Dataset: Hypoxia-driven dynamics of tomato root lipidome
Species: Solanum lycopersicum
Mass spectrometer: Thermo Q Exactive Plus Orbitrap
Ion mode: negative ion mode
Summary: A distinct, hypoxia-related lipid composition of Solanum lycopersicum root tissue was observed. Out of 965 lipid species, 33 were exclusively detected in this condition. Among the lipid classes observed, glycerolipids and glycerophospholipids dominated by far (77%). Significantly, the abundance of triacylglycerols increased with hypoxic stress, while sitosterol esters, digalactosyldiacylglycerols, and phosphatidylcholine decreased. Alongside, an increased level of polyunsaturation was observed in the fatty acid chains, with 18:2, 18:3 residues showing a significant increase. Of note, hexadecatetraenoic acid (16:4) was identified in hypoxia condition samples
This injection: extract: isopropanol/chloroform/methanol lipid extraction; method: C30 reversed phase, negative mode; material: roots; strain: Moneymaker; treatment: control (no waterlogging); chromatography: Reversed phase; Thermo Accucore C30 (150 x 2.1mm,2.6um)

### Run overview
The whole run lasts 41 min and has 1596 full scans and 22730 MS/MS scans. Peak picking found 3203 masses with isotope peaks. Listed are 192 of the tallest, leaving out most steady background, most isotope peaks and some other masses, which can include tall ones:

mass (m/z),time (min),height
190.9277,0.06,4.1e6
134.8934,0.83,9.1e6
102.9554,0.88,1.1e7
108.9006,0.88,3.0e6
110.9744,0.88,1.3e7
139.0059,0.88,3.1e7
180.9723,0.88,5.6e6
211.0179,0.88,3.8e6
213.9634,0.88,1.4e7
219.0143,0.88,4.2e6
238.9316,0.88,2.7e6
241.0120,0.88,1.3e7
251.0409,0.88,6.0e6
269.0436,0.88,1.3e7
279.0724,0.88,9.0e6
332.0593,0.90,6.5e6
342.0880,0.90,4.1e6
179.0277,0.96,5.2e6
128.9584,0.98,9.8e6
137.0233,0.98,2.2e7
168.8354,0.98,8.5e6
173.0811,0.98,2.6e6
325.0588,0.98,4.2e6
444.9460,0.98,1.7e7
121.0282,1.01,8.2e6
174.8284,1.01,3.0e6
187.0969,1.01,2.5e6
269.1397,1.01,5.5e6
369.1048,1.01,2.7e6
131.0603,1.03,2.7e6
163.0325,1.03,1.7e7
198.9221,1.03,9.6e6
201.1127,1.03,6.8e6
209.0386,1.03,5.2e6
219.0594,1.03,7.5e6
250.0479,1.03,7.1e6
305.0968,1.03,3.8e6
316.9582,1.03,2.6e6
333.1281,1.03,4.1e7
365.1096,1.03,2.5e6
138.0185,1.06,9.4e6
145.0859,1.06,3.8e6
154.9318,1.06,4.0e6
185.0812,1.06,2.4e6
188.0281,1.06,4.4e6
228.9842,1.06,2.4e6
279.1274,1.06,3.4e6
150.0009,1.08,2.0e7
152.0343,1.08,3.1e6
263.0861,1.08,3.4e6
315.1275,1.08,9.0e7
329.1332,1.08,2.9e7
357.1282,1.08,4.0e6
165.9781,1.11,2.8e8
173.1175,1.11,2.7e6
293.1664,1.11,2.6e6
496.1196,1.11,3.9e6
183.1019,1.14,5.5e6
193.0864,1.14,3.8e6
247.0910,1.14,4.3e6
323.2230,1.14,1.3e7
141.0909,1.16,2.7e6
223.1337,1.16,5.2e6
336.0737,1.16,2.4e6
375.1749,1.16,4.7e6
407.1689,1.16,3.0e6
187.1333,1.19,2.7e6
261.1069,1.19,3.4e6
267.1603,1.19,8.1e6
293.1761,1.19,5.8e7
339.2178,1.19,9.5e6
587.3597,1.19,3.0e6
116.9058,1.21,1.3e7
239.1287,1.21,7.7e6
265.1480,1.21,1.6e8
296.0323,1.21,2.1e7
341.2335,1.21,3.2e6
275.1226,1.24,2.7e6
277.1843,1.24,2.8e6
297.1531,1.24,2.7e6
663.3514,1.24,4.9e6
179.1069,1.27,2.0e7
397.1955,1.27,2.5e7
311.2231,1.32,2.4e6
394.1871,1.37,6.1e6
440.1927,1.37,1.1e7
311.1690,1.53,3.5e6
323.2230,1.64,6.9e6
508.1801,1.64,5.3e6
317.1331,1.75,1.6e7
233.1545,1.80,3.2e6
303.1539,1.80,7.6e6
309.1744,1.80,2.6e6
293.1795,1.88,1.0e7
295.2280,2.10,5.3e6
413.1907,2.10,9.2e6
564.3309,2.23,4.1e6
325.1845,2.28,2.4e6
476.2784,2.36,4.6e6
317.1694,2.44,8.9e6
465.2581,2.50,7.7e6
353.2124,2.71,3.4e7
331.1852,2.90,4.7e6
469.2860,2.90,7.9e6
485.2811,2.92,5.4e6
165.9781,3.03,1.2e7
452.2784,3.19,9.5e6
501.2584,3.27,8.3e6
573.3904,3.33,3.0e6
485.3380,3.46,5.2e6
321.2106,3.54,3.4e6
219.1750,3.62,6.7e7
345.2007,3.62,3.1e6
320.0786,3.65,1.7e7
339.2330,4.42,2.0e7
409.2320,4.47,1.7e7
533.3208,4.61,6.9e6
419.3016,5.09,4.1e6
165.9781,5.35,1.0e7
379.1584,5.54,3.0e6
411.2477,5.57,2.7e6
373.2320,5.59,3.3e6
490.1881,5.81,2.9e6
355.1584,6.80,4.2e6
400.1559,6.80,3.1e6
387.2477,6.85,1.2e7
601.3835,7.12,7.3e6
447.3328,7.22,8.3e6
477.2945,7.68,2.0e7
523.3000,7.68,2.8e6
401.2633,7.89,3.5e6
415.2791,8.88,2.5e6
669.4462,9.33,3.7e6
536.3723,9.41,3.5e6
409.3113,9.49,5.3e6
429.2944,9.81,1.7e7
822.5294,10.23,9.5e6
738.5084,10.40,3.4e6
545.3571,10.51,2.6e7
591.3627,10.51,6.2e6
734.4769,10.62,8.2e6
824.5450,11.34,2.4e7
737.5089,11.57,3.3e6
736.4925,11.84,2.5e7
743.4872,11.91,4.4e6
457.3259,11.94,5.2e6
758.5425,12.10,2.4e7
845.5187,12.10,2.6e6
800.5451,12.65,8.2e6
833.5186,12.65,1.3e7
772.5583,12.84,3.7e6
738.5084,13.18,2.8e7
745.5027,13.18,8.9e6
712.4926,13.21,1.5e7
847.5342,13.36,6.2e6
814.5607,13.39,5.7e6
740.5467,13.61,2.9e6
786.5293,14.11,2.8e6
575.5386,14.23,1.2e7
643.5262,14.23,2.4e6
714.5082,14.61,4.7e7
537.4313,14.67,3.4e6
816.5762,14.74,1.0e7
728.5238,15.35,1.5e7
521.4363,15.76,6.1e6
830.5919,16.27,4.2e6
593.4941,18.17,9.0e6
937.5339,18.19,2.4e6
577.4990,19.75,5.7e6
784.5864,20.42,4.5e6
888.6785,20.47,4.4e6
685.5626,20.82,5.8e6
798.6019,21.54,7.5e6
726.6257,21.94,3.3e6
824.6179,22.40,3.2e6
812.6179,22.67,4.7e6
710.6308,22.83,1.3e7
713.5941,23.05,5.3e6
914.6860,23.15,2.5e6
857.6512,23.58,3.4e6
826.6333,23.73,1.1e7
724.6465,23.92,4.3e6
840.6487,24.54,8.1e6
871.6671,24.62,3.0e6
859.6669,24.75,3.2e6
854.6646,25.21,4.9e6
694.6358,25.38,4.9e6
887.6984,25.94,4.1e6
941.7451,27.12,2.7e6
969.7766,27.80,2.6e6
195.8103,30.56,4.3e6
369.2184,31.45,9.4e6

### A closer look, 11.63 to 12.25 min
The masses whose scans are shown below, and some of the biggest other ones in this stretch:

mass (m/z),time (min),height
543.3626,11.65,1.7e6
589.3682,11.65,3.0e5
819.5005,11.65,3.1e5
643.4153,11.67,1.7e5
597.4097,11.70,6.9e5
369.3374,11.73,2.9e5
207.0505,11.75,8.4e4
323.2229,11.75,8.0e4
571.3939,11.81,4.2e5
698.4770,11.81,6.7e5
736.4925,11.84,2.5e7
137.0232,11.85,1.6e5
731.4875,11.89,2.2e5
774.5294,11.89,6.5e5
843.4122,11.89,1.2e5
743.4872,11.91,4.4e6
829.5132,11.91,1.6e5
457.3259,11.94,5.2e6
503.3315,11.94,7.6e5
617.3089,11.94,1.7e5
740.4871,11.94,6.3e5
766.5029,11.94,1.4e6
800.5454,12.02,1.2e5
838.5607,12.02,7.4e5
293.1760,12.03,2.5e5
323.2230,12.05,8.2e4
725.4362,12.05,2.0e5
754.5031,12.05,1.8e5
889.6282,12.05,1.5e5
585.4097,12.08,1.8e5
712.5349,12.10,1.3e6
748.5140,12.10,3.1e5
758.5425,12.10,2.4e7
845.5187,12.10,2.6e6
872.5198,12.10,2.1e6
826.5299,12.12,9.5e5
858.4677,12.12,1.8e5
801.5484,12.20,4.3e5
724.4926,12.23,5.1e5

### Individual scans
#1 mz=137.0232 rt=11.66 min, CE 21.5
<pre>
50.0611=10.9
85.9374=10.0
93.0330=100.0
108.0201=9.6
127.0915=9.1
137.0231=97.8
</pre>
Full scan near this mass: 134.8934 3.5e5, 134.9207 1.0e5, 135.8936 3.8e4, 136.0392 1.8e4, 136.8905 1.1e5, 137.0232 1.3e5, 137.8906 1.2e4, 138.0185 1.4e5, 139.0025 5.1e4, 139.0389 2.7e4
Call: Losses from the precursor: CO2 to 93.0330.

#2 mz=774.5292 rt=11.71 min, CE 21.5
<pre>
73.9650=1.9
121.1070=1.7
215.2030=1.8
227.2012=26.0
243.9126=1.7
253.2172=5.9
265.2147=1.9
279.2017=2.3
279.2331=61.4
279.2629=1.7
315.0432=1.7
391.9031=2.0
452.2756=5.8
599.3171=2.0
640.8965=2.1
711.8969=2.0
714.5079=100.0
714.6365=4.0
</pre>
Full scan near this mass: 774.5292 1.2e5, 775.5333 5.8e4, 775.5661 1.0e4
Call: Fragments are those of a phosphatidylcholine. Mass fits PC 14:0_18:2, C40H76NO8P, as [M+HCOO]-.
Peaks: 714.5079 C39H73NO8P- loss of C2H4O2; 279.2331 C18H31O2-; 253.2172 C16H29O2-; 227.2012 C14H27O2-

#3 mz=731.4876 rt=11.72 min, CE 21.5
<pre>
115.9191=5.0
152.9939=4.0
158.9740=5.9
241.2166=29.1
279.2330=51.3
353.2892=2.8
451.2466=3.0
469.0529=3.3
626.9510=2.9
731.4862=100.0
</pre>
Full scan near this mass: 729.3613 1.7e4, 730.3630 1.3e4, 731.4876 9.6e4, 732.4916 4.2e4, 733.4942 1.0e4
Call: Likely formula C39H73O10P ([M-H]-, ion C39H72O10P-). Likely class: Glycerophospholipids.
Peaks: 731.4862 precursor; 451.2466 C21H40O8P-; 279.2330 C18H31O2-; 241.2166 C15H29O2-

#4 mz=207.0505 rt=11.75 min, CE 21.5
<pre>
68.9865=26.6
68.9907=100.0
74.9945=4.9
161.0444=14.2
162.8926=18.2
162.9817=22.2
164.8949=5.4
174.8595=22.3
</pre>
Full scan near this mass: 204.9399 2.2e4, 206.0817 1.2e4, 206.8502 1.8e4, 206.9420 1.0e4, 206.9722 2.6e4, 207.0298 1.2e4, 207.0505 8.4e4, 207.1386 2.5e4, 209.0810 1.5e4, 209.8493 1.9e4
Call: Reads as inorganic or metal-containing ion. A better scan would help confirm this. The spectrum may be mixed.

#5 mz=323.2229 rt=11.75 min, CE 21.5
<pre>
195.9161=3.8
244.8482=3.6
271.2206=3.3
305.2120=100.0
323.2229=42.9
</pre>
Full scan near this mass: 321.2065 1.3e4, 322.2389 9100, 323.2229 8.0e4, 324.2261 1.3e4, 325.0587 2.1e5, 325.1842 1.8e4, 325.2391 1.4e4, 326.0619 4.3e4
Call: Ion formula C19H31O4-; adduct and structure open.
Peaks: 323.2229 precursor; 305.2120 C19H29O3- loss of H2O

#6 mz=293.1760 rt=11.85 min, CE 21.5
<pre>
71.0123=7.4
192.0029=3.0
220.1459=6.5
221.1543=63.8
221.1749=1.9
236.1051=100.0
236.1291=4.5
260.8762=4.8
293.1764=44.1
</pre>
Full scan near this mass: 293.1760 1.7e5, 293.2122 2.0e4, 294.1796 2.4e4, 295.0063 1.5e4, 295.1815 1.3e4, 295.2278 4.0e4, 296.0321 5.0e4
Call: Likely formula C17H26O4 ([M-H]-, ion C17H25O4-).
Peaks: 293.1764 precursor; 236.1051 C13H16O4-•; 221.1543 C14H21O2- loss of C3H4O2
Structure candidates for C17H26O4 [M-H]-, most likely first: CC(C)(C)C1=CC(O)(CCC(=O)O)C=C(C(C)(C)C)C1=O: 37%; CCOC(=O)C1=CC(O)(C(C)(C)C)C(=O)C(C(C)(C)C)=C1: 4%; (3,5-ditert-butyl-4-hydroxyphenyl) 3-hydroxypropanoate, CC(C)(C)c1cc(OC(=O)CCO)cc(C(C)(C)C)c1O: 4%; something else: 55%

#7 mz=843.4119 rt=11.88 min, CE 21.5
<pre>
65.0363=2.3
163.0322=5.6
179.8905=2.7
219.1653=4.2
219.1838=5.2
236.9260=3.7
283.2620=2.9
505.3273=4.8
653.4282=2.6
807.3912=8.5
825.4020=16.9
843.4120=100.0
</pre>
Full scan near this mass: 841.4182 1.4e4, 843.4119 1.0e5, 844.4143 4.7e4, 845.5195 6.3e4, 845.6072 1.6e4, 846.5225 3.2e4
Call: Losses from the precursor: H2O to 825.4020, 2 H2O to 807.3912.

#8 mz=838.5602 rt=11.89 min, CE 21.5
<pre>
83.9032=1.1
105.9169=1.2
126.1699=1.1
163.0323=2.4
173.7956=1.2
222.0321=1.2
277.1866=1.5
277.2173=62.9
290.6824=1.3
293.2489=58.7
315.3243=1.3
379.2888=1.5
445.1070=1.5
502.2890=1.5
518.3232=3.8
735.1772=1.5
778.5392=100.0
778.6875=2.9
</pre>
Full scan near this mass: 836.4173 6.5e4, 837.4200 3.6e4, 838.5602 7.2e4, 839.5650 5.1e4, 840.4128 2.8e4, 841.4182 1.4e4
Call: Fragments are those of a phosphatidylcholine. Mass fits PC 18:3_19:2, C45H80NO8P, as [M+HCOO]-. Double-bond positions are not determined.
Peaks: 778.5392 C44H77NO8P- loss of C2H4O2; 293.2489 C19H33O2-; 277.2173 C18H29O2-

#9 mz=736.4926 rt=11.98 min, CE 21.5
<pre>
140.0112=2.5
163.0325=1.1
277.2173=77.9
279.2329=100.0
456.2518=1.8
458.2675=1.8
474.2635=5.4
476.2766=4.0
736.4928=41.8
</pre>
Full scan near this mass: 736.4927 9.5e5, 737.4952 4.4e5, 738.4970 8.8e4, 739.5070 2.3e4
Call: Lipid: PE 18:2_18:3 (C41H72NO8P, [M-H]-).
Peaks: 736.4928 precursor; 474.2635 C23H41NO7P-; 279.2329 C18H31O2-; 277.2173 C18H29O2-

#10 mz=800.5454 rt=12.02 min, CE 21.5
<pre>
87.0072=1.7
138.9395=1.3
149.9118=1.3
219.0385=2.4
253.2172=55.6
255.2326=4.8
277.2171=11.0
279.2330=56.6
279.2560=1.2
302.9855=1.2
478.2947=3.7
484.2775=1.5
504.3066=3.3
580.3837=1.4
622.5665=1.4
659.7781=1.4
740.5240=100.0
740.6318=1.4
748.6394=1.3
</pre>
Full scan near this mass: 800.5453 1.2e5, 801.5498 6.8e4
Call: Lipid: PC 16:1_18:2 (C42H78NO8P, [M+HCOO]-).
Peaks: 740.5240 C41H75NO8P- loss of C2H4O2; 279.2330 C18H31O2-; 277.2171 C18H29O2-; 255.2326 C16H31O2-; 253.2172 C16H29O2-

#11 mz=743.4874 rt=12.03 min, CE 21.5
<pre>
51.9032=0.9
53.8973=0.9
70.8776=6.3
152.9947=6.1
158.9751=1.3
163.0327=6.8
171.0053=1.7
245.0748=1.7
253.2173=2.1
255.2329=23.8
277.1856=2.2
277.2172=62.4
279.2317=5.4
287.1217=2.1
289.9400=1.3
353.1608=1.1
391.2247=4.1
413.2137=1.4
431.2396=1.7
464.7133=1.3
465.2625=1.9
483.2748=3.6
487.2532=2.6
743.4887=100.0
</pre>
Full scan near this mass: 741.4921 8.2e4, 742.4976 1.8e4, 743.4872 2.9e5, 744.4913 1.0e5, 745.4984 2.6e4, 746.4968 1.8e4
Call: [M-H]- of PG 16:0_18:3, C40H73O10P (rule-based lipid annotation).
Peaks: 743.4887 precursor; 391.2247 C19H36O6P-; 277.2172 C18H29O2-; 255.2329 C16H31O2-

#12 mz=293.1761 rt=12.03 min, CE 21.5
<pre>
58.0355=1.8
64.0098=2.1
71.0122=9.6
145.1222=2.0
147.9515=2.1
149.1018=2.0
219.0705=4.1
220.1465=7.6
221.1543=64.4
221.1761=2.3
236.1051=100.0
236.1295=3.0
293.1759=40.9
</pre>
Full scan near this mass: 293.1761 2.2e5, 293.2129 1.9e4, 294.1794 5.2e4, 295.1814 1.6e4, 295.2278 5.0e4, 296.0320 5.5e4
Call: Ion formula C17H25O4-; adduct and structure open.
Peaks: 293.1759 precursor; 236.1051 C13H16O4-•; 221.1543 C14H21O2- loss of C3H4O2

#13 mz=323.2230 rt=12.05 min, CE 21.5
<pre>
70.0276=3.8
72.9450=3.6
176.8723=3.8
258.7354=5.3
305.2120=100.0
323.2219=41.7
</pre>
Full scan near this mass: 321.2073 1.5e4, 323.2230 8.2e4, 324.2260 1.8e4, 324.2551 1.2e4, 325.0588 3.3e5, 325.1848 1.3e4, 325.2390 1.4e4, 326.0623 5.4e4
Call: Ion formula C19H31O4-; adduct and structure open.
Peaks: 323.2219 precursor; 305.2120 C19H29O3- loss of H2O

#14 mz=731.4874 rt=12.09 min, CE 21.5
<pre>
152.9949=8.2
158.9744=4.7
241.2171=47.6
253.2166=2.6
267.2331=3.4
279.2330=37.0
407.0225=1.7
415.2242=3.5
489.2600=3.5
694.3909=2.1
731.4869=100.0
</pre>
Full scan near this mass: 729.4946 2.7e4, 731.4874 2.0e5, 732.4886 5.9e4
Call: The fragments point to phosphatidylglycerol (or its isomer BMP): PG 15:0_18:2, C39H73O10P, [M-H]-.
Peaks: 731.4869 precursor; 415.2242 C21H36O6P-; 279.2330 C18H31O2-; 267.2331 C17H31O2-; 253.2166 C16H29O2-; 241.2171 C15H29O2-; 152.9949 C3H6O5P-

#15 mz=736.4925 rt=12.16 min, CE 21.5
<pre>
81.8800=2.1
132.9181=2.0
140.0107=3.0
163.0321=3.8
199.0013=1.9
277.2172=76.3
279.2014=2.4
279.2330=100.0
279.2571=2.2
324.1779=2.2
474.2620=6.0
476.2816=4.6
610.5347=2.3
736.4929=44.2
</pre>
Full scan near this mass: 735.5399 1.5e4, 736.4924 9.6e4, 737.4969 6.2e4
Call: Lipid: PE 18:2_18:3 (C41H72NO8P, [M-H]-). Chain lengths come from the fragments; sn-positions and double-bond positions are open.
Peaks: 736.4929 precursor; 474.2620 C23H41NO7P-; 279.2330 C18H31O2-; 277.2172 C18H29O2-

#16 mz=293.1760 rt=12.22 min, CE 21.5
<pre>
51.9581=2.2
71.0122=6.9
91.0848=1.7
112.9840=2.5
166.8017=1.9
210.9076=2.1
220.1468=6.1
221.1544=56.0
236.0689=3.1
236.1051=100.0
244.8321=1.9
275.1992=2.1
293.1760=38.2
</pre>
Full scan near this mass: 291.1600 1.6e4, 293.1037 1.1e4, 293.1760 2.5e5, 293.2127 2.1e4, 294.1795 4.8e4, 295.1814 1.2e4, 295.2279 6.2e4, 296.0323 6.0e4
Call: Likely formula C17H26O4 ([M-H]-, ion C17H25O4-).
Peaks: 293.1760 precursor; 236.1051 C13H16O4-•; 221.1544 C14H21O2- loss of C3H4O2
Structure candidates for C17H26O4 [M-H]-, most likely first: CC(C)(C)C1=CC(O)(CCC(=O)O)C=C(C(C)(C)C)C1=O: 37%; CCOC(=O)C1=CC(O)(C(C)(C)C)C(=O)C(C(C)(C)C)=C1: 4%; (3,5-ditert-butyl-4-hydroxyphenyl) 3-hydroxypropanoate, CC(C)(C)c1cc(OC(=O)CCO)cc(C(C)(C)C)c1O: 4%; something else: 55%

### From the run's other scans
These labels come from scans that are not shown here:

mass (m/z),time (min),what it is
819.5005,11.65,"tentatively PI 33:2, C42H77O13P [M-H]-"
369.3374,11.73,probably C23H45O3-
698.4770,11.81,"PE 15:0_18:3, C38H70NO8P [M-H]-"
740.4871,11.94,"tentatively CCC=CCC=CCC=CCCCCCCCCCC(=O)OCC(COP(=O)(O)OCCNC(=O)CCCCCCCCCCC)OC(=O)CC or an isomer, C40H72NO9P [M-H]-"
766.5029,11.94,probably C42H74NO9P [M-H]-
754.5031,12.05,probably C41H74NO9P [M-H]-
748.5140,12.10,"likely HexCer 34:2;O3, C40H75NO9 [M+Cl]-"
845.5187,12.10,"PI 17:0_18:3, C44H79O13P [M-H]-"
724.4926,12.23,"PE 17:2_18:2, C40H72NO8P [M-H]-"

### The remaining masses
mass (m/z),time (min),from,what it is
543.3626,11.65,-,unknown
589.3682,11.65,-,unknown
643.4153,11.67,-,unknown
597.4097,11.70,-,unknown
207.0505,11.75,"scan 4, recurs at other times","probably an inorganic or metal-containing ion (perhaps background, or a peak's tail)"
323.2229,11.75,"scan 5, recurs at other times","C19H31O4- (perhaps background, or a peak's tail)"
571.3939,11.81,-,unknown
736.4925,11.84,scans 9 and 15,"PE 18:2_18:3, C41H72NO8P [M-H]-"
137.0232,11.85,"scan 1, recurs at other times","unknown (perhaps background, or a peak's tail)"
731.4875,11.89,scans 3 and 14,"PG 15:0_18:2 or its isomer BMP, C39H73O10P [M-H]-"
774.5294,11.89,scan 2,"PC 14:0_18:2, C40H76NO8P [M+HCOO]-"
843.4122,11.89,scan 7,unknown
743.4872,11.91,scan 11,"PG 16:0_18:3 or its isomer BMP, C40H73O10P [M-H]-"
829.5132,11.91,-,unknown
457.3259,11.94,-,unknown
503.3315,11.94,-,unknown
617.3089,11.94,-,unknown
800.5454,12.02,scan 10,"PC 16:1_18:2, C42H78NO8P [M+HCOO]-"
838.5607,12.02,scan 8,"PC 18:3_19:2, C45H80NO8P [M+HCOO]-"
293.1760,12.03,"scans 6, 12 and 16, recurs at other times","probably C17H26O4 [M-H]- (perhaps background, or a peak's tail)"
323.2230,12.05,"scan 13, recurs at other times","C19H31O4- (perhaps background, or a peak's tail)"
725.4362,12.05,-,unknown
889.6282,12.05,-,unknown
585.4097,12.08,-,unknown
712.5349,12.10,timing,probably [M-H]- of the molecule that gives 748.5140 (likely HexCer 34:2;O3)
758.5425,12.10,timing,probably [M+HCOO]- of the molecule that gives 748.5140 (likely HexCer 34:2;O3)
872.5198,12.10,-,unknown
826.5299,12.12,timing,probably [M+CF3COO]- of the molecule that gives 748.5140 (likely HexCer 34:2;O3)
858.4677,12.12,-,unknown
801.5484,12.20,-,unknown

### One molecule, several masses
- At 12.10 min, 4 masses probably come from one molecule, likely HexCer 34:2;O3 (C40H75NO9): 748.5140 [M+Cl]-, 712.5349 [M-H]-, 758.5425 [M+HCOO]- and 826.5299 [M+CF3COO]-.